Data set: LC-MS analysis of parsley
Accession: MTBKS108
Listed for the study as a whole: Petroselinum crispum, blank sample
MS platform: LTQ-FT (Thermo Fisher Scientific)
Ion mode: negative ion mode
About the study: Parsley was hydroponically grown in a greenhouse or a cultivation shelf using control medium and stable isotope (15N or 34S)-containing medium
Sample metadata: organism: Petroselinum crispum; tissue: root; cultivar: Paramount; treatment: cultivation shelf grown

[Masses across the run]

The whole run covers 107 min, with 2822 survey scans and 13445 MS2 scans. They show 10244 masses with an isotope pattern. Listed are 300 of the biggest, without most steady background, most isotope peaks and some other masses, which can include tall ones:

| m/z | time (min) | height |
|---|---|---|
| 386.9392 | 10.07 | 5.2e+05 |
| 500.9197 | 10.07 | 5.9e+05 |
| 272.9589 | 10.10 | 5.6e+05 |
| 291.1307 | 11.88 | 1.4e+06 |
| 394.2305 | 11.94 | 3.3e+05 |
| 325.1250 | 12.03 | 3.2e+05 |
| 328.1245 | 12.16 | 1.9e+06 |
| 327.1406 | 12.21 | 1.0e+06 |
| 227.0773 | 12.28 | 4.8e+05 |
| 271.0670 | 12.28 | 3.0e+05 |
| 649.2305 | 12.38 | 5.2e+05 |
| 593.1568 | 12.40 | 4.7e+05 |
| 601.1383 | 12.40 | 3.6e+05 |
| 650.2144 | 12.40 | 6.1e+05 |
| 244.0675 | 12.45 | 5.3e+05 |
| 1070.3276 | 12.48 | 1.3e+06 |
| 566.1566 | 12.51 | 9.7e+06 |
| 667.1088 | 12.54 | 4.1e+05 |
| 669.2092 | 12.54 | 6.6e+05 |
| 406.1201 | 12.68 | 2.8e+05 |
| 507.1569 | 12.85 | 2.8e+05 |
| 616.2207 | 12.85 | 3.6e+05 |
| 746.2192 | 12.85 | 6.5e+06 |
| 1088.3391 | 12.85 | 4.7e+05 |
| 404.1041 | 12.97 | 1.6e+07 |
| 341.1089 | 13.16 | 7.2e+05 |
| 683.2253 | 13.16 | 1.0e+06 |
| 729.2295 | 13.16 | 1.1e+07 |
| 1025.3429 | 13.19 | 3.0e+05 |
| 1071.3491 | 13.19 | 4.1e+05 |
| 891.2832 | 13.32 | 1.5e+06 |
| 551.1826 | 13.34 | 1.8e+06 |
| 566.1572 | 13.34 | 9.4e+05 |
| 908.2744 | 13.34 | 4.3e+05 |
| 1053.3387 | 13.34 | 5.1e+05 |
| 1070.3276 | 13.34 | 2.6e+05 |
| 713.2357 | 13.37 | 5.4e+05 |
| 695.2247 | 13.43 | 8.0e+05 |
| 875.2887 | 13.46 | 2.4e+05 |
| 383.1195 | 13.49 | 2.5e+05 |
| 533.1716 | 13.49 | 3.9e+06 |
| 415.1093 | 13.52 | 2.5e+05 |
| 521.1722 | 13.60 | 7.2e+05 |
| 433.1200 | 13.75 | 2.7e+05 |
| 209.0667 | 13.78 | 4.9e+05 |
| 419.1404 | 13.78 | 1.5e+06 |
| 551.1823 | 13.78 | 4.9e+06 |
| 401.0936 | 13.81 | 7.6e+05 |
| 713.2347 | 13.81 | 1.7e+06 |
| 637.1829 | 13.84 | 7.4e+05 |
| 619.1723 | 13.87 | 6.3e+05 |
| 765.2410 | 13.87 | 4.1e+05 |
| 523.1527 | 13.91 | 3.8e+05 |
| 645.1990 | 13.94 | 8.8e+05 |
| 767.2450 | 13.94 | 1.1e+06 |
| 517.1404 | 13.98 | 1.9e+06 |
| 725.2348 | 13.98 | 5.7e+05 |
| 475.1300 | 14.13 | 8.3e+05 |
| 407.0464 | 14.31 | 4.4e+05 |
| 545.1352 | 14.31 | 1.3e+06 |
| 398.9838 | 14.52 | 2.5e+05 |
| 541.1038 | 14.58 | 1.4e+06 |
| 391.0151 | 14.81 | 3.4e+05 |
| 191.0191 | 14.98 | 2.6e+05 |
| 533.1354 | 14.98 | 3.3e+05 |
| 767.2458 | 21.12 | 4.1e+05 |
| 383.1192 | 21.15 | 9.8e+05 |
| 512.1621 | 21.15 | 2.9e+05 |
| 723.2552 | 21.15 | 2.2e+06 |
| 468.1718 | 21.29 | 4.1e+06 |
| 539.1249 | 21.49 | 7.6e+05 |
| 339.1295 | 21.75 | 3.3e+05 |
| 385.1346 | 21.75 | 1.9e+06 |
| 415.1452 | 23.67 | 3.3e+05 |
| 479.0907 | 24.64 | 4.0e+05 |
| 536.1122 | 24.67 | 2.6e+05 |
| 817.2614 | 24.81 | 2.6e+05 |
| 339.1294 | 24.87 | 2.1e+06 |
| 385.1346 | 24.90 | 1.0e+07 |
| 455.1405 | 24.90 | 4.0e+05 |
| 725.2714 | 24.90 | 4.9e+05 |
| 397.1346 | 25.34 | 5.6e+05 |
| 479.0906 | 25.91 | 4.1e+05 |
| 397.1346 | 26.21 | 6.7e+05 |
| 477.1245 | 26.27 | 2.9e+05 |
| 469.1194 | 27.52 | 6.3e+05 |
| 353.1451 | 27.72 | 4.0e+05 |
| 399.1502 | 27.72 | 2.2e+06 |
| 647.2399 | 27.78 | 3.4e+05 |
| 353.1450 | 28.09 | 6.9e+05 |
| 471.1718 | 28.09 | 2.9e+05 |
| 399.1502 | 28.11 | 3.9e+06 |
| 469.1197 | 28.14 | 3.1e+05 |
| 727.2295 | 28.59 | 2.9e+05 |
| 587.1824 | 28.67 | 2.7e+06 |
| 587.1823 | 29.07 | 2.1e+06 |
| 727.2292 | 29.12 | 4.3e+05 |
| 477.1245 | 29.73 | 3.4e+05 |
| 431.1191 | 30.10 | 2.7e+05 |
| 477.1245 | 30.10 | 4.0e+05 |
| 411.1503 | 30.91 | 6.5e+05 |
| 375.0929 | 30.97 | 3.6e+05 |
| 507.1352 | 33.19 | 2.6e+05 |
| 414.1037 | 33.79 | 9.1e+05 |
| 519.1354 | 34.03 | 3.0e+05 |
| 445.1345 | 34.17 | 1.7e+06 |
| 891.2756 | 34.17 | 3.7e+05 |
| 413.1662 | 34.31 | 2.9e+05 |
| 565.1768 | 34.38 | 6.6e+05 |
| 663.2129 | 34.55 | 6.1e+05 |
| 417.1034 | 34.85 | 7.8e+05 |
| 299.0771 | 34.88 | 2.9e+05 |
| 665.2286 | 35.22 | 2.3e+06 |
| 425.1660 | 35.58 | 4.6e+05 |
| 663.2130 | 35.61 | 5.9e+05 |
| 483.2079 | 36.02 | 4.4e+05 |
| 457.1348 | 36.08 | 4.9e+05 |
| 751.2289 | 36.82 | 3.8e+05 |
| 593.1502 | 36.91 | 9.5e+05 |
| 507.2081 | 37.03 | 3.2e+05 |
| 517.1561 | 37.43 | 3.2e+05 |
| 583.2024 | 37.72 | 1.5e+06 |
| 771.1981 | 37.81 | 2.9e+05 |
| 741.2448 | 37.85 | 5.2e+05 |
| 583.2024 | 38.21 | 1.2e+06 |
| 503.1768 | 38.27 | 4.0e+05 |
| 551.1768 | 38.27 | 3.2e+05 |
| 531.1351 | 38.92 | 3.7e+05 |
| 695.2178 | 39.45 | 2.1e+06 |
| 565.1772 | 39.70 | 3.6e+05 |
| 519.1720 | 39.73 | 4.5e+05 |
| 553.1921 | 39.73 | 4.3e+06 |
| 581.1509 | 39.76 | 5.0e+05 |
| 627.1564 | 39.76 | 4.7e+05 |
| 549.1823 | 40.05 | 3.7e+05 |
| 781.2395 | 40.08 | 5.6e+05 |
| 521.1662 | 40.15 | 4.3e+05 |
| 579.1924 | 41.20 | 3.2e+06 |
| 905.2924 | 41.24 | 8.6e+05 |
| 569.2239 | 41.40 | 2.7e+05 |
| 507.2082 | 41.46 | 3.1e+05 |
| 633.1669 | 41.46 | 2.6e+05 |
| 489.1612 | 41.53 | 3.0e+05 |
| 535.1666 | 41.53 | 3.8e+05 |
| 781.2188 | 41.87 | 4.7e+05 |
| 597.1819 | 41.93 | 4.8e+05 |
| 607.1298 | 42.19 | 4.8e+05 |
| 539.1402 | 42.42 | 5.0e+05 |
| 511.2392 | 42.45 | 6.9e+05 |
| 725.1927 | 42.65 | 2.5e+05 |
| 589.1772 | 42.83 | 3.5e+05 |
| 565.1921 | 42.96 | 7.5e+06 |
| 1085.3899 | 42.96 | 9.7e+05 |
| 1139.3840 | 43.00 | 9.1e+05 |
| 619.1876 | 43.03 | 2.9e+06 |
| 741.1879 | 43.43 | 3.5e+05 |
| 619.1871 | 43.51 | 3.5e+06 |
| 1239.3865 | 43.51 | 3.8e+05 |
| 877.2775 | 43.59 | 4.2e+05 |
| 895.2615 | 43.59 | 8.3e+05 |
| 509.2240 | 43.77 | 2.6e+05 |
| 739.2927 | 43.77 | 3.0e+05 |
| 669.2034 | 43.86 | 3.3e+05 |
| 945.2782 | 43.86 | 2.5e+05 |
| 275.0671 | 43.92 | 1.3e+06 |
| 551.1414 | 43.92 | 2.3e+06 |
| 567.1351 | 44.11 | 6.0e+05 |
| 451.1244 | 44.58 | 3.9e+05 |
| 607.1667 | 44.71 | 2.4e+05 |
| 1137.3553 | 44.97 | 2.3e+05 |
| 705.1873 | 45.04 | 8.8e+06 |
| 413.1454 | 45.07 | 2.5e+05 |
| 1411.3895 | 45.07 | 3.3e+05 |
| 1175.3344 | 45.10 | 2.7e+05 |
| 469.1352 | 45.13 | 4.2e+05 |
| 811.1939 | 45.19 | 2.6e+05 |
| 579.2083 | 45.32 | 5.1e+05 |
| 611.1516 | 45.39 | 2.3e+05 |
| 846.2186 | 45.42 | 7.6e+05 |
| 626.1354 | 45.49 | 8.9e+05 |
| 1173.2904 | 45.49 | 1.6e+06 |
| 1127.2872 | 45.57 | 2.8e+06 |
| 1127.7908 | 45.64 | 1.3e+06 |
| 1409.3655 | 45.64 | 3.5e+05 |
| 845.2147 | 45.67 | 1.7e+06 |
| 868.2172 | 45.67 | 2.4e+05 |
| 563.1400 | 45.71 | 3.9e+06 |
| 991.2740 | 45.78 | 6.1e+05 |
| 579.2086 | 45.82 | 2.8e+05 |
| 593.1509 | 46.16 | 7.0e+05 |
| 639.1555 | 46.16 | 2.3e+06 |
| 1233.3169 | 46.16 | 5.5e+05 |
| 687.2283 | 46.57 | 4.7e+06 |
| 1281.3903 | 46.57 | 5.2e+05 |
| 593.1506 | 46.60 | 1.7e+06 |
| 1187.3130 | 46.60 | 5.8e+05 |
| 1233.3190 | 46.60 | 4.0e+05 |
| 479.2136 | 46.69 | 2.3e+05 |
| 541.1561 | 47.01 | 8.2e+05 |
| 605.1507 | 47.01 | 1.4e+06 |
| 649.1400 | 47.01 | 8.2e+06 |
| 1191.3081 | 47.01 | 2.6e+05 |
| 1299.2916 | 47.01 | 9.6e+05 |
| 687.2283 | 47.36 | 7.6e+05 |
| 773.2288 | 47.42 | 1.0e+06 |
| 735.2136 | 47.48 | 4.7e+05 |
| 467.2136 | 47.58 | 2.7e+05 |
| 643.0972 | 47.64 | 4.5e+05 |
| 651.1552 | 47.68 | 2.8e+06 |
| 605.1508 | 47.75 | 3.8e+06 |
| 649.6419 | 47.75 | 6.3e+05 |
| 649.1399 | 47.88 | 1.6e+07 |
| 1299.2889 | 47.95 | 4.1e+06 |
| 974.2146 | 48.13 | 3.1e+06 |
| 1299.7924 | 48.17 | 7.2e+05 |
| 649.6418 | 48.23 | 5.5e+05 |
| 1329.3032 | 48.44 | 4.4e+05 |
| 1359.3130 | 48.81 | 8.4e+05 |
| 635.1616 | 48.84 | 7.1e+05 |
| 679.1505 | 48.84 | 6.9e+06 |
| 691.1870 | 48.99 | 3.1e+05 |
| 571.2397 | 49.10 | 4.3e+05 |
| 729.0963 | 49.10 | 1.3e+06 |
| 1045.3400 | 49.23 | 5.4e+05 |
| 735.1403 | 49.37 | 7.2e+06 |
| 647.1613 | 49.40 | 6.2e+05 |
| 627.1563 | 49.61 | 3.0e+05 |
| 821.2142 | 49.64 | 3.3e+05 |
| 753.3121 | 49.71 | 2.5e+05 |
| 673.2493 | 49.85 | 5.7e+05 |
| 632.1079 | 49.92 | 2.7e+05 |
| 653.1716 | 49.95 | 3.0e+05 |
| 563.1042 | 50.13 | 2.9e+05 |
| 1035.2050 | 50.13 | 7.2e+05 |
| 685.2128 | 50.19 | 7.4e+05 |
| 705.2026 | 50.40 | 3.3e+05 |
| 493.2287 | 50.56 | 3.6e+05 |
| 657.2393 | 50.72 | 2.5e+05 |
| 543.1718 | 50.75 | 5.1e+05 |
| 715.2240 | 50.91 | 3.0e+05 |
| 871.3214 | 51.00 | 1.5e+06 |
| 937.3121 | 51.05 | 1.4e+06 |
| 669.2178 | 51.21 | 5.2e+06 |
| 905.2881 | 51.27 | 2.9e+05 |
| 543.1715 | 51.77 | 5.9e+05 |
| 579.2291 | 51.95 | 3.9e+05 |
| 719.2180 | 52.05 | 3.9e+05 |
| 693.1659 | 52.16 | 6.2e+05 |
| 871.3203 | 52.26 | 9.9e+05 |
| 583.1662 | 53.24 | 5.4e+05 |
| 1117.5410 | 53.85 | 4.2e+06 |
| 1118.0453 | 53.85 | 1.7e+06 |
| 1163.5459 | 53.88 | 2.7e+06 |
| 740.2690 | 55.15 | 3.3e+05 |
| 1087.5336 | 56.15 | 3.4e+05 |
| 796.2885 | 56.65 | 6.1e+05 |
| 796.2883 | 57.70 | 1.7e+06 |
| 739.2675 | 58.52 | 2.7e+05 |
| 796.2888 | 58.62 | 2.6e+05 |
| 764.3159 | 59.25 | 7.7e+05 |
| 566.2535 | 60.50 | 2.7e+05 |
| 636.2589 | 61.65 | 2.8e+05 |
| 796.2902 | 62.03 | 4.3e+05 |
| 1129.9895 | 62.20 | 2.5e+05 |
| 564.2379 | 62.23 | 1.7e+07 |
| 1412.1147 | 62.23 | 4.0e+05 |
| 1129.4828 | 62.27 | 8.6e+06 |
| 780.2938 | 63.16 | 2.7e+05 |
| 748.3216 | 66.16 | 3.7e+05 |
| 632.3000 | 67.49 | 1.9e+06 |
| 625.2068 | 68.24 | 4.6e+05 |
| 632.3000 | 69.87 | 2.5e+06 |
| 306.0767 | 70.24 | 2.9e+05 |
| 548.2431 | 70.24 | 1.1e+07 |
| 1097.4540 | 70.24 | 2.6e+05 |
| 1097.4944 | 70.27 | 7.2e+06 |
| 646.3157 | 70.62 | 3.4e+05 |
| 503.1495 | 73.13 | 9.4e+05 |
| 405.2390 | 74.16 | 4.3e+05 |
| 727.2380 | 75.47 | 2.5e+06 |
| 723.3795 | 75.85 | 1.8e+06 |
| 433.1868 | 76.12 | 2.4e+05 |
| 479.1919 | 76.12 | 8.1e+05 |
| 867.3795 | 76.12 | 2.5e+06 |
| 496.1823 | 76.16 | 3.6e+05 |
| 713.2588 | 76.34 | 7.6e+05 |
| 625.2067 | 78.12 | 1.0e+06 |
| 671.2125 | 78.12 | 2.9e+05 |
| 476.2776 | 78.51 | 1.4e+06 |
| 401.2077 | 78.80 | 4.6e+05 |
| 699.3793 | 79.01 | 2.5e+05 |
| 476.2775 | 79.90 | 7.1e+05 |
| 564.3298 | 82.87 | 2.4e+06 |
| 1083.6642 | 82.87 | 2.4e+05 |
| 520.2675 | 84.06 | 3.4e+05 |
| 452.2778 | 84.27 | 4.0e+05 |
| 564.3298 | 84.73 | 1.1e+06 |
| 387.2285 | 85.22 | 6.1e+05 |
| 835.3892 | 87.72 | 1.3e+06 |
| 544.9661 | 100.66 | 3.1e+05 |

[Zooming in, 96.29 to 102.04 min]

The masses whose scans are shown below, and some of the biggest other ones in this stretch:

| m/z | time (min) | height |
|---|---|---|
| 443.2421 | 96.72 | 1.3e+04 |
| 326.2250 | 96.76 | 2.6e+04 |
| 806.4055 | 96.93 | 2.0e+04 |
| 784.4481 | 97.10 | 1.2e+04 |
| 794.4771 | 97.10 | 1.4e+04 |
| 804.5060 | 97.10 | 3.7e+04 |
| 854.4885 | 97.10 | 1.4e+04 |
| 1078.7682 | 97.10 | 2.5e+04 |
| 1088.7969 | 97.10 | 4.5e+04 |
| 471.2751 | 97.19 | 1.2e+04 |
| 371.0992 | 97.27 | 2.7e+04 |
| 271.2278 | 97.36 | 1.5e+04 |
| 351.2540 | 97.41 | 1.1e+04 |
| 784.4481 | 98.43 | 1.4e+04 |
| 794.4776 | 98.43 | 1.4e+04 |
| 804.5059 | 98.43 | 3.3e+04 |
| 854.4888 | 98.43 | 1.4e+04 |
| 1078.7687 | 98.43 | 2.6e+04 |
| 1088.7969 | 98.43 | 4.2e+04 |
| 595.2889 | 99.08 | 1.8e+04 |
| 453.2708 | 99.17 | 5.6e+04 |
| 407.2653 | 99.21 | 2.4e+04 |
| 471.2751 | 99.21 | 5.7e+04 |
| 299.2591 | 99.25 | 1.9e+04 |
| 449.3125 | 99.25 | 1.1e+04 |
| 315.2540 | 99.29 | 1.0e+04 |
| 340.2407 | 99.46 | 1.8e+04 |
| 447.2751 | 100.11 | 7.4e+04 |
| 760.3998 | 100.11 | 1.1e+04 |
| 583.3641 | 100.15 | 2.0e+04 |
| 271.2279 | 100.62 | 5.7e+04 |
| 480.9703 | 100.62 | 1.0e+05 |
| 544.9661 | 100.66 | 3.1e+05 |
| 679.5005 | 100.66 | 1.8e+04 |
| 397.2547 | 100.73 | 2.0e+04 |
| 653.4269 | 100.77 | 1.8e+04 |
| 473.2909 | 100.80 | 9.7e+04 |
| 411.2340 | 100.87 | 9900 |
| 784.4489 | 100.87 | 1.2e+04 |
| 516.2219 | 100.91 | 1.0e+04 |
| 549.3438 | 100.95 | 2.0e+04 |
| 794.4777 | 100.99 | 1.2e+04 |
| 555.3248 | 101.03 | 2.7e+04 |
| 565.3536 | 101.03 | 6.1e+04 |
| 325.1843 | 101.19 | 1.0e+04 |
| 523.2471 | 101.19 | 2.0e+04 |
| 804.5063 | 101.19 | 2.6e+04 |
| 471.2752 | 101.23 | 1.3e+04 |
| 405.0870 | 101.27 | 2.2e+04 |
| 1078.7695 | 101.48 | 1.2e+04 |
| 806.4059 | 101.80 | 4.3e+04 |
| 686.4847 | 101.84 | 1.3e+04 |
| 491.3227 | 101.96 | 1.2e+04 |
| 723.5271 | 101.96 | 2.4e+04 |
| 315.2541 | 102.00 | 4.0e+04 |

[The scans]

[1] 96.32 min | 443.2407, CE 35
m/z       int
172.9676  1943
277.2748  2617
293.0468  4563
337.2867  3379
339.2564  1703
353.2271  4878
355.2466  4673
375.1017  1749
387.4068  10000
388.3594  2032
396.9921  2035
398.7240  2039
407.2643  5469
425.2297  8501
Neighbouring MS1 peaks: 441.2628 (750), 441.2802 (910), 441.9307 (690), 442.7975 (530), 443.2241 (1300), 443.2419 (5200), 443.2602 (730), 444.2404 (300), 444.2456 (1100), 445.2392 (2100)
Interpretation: Mass differences fit H2O to 425.2297, HCl to 407.2643.

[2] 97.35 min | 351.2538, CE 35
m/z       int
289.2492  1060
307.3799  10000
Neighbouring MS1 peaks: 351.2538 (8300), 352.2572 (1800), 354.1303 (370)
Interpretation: Ion formula probably C21H35O4-. Much of the strong signal is not assigned to this ion.

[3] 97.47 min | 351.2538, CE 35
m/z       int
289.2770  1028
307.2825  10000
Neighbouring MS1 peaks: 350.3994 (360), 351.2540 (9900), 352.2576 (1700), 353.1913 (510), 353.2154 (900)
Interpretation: Ion formula C21H35O4-; adduct and structure open. A better scan would help confirm this. Much of the strong signal is not assigned to this ion.

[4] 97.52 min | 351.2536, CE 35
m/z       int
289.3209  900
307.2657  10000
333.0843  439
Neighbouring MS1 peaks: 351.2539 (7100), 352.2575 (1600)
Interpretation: Ion C21H35O4-, likely [M-H]- of C21H36O4; structure open.
Structure candidates for C21H36O4 [M-H]-, most likely first: 0.26 2-(hexadec-7-enyl)-3-itaconic acid, C=C(C(=O)O)C(CCCCCCC=CCCCCCCCC)C(=O)O; 0.11 2-[(Z)-hexadec-7-enyl]-3-methylbut-2-enedioic acid, CCCCCCCCC=CCCCCCCC(C(=O)O)=C(C)C(=O)O; 0.06 2-hexadec-4-enyl-3-methylidenebutanedioic acid, C=C(C(=O)O)C(CCCC=CCCCCCCCCCCC)C(=O)O; 0.57 not listed
Peak assignments: 307.2657: C20H35O2- (CO2 lost)

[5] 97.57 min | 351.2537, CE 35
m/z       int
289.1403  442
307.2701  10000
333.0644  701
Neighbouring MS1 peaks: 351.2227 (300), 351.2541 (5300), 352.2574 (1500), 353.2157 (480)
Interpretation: Ion formula probably C21H35O4-. Much of the strong signal is not assigned to this ion.

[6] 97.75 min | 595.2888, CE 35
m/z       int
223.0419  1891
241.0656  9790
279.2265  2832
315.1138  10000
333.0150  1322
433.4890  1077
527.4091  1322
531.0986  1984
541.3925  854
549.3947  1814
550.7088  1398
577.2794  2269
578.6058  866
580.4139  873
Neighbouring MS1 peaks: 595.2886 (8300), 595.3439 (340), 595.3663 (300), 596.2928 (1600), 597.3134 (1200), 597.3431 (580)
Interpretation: Mass differences fit H2O to 577.2794.

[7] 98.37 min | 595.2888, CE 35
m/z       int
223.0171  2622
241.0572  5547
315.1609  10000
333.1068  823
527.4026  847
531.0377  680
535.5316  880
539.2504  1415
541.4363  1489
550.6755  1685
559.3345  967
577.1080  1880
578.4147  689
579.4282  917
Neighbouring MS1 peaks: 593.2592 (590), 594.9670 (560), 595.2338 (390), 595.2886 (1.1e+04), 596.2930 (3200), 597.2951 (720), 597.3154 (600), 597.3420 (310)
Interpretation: Candidate ion formulas, none certain: C27H48O12P- 0.43.

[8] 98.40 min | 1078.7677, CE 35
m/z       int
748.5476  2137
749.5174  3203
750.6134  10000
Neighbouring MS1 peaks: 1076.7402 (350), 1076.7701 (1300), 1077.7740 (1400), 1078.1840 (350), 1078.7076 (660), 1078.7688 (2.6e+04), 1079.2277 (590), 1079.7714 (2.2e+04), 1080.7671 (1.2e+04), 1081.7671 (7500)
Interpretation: Tentatively the lipid PS 53:5 (C59H106NO10P, [M+CH3COO]-).
Peak assignments: 748.5476: C40H79NO9P-

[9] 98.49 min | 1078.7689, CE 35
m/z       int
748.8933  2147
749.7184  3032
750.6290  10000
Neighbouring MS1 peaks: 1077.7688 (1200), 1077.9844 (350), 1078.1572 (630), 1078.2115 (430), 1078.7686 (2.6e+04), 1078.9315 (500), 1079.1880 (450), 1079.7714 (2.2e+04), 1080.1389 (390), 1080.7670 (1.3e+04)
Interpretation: Ion formula probably C61H109NO12P-.
Peak assignments: 749.7184: C52H93O2-

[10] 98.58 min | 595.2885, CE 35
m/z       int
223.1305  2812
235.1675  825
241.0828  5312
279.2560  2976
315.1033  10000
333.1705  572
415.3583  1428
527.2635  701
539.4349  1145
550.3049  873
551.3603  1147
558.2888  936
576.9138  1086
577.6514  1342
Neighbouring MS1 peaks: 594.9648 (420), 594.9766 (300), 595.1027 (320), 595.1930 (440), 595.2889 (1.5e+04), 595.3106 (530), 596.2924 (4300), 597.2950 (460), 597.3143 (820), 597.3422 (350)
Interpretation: Candidate ion formulas, none certain: C29H43N2O11- 0.08.

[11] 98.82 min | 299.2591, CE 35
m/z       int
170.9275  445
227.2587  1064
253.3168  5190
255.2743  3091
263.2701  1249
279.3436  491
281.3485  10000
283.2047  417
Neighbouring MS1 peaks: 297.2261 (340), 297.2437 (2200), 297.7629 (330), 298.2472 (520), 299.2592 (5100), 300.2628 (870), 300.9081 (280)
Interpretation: Ion formula probably C18H35O3-. Much of the strong signal is not assigned to this ion.

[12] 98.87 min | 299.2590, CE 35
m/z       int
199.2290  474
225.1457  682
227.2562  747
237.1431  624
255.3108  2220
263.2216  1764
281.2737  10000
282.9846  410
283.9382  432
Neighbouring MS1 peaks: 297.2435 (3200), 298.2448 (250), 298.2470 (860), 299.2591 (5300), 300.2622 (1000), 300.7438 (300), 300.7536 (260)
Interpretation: Ion formula probably C18H35O3-. Much of the strong signal is not assigned to this ion.

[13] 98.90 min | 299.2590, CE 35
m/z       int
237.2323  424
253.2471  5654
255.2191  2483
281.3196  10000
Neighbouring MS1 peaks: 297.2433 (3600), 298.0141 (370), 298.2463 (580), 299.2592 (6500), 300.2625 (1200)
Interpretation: Ion formula C18H35O3-; adduct and structure open. Much of the strong signal is not assigned to this ion.

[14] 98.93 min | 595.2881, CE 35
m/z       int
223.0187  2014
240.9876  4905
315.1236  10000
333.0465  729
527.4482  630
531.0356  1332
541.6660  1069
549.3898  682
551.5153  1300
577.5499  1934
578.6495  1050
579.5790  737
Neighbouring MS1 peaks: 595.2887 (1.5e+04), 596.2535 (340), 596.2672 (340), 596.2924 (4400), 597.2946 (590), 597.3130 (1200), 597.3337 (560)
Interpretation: Candidate ion formulas, none certain: C29H43N2O11- 0.14.

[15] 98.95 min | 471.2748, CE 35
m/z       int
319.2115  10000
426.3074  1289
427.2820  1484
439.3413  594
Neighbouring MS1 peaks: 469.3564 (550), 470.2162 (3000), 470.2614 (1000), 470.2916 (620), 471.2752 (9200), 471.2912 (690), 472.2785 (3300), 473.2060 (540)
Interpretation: Ion formula probably C28H39O6-.
Peak assignments: 319.2115: C16H31O6-

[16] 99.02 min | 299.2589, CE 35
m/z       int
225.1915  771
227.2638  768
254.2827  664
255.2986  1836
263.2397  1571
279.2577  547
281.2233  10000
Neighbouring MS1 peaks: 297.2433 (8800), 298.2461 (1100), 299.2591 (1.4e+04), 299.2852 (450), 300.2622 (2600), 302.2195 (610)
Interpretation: Ion formula probably C18H35O3-. Much of the strong signal is not assigned to this ion.

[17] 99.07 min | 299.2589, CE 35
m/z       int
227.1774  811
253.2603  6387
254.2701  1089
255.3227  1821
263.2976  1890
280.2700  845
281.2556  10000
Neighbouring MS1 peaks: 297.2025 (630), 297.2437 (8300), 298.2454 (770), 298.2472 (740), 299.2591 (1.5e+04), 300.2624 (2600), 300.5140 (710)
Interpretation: Ion formula probably C18H35O3-. Much of the strong signal is not assigned to this ion.

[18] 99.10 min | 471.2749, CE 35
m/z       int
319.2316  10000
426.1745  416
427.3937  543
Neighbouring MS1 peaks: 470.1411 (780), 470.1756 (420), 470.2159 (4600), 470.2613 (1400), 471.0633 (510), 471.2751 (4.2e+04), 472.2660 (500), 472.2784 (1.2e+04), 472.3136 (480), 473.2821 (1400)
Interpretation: Ion formula probably C28H39O6-. Much of the strong signal is not assigned to this ion.

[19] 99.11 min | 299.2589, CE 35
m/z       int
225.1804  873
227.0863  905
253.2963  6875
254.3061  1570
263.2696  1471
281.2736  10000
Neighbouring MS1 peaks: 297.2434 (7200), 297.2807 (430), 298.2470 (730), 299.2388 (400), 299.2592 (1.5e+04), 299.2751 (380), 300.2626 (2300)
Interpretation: Ion formula probably C18H35O3-. Much of the strong signal is not assigned to this ion.

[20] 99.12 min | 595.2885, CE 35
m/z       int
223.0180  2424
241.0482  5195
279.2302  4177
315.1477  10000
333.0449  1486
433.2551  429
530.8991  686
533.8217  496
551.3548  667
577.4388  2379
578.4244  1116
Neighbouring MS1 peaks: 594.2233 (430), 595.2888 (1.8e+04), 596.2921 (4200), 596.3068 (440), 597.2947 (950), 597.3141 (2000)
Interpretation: Ion formula probably C27H48O12P-.

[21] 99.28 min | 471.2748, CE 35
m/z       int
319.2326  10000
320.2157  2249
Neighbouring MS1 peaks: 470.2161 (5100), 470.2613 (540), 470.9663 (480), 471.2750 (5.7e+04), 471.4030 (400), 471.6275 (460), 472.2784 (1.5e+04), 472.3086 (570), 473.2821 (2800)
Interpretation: Ion formula probably C28H39O6-. Much of the strong signal is not assigned to this ion.

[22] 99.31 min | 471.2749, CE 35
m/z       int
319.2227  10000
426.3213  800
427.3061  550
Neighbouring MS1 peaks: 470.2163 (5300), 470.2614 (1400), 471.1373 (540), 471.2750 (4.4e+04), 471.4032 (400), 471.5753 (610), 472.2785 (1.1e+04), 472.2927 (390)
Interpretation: Candidate ion formulas, none certain: C22H40N4O5P- 0.39.

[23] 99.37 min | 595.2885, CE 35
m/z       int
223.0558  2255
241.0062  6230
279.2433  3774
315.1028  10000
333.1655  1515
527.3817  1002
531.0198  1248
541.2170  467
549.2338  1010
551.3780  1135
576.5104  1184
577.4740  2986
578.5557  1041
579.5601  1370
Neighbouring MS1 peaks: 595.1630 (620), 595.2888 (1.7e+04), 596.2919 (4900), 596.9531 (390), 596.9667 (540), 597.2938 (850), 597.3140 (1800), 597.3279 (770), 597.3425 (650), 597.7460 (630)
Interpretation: Ion formula probably C27H48O12P-.
Peak assignments: 315.1028: C21H15O3-

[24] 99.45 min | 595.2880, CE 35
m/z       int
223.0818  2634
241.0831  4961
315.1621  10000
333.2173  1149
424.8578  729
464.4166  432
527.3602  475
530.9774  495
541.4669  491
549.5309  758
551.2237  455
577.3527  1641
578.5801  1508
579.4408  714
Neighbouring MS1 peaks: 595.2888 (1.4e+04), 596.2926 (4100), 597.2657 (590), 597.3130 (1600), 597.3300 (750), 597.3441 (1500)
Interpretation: Candidate ion formulas, none certain: C29H43N2O11- 0.11.

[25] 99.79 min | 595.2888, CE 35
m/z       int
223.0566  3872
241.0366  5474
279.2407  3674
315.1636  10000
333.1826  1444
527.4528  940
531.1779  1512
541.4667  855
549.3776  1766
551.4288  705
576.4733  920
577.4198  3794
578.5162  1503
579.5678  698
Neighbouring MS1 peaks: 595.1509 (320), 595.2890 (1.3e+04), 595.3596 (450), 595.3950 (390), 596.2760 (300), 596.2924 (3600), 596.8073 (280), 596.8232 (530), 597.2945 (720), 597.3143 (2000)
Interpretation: Unknown.

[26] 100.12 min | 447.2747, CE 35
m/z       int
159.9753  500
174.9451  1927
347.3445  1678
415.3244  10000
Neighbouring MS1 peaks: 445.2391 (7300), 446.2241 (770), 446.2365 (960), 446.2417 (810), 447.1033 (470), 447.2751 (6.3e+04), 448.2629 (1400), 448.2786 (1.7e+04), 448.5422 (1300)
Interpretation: Ion formula probably C26H39O6-. Much of the strong signal is not assigned to this ion.

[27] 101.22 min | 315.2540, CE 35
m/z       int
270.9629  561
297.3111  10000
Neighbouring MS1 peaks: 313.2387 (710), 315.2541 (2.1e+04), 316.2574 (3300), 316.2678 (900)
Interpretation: Ion formula probably C18H35O4-. Much of the strong signal is not assigned to this ion.

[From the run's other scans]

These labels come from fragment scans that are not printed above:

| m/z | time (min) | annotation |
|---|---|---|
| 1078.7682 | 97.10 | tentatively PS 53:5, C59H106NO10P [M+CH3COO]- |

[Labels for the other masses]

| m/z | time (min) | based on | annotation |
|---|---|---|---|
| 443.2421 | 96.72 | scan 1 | unknown |
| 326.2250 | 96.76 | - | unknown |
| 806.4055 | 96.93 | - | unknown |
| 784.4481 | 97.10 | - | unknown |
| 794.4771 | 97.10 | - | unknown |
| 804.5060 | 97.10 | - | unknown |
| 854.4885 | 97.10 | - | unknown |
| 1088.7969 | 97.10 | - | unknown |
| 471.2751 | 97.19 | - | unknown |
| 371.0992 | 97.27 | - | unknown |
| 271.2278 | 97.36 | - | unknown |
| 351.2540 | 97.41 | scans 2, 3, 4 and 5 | probably C21H36O4 [M-H]- |
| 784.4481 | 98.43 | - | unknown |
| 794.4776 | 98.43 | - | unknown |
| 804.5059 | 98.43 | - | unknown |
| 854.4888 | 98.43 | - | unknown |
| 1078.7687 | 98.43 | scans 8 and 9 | tentatively PS 53:5, C59H106NO10P [M+CH3COO]- |
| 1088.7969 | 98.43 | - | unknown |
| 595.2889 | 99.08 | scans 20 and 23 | tentatively C27H48O12P- |
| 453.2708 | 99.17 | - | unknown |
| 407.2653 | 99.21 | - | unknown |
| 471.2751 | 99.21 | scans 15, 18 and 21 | tentatively C28H39O6- |
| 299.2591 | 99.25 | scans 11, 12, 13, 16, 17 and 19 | tentatively C18H35O3- (the spectrum may be mixed) |
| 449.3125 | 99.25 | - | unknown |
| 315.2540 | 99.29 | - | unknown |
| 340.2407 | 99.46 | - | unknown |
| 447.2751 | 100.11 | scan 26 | tentatively C26H39O6- (the spectrum may be mixed) |
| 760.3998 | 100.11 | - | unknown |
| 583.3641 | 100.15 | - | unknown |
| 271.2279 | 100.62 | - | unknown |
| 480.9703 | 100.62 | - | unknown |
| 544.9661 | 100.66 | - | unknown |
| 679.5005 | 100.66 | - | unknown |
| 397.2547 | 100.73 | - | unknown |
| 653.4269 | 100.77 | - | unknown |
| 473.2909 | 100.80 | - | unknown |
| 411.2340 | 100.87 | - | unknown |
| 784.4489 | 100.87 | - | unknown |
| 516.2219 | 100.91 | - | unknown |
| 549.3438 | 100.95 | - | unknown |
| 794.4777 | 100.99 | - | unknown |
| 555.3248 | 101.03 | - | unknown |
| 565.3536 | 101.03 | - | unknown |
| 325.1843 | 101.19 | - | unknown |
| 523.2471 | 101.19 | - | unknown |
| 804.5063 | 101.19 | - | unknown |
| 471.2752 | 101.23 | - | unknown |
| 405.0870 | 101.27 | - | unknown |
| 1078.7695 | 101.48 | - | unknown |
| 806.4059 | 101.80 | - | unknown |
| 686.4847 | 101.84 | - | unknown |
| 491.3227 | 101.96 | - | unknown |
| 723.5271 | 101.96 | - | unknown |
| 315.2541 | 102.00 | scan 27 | tentatively C18H35O4- (the spectrum may be mixed) |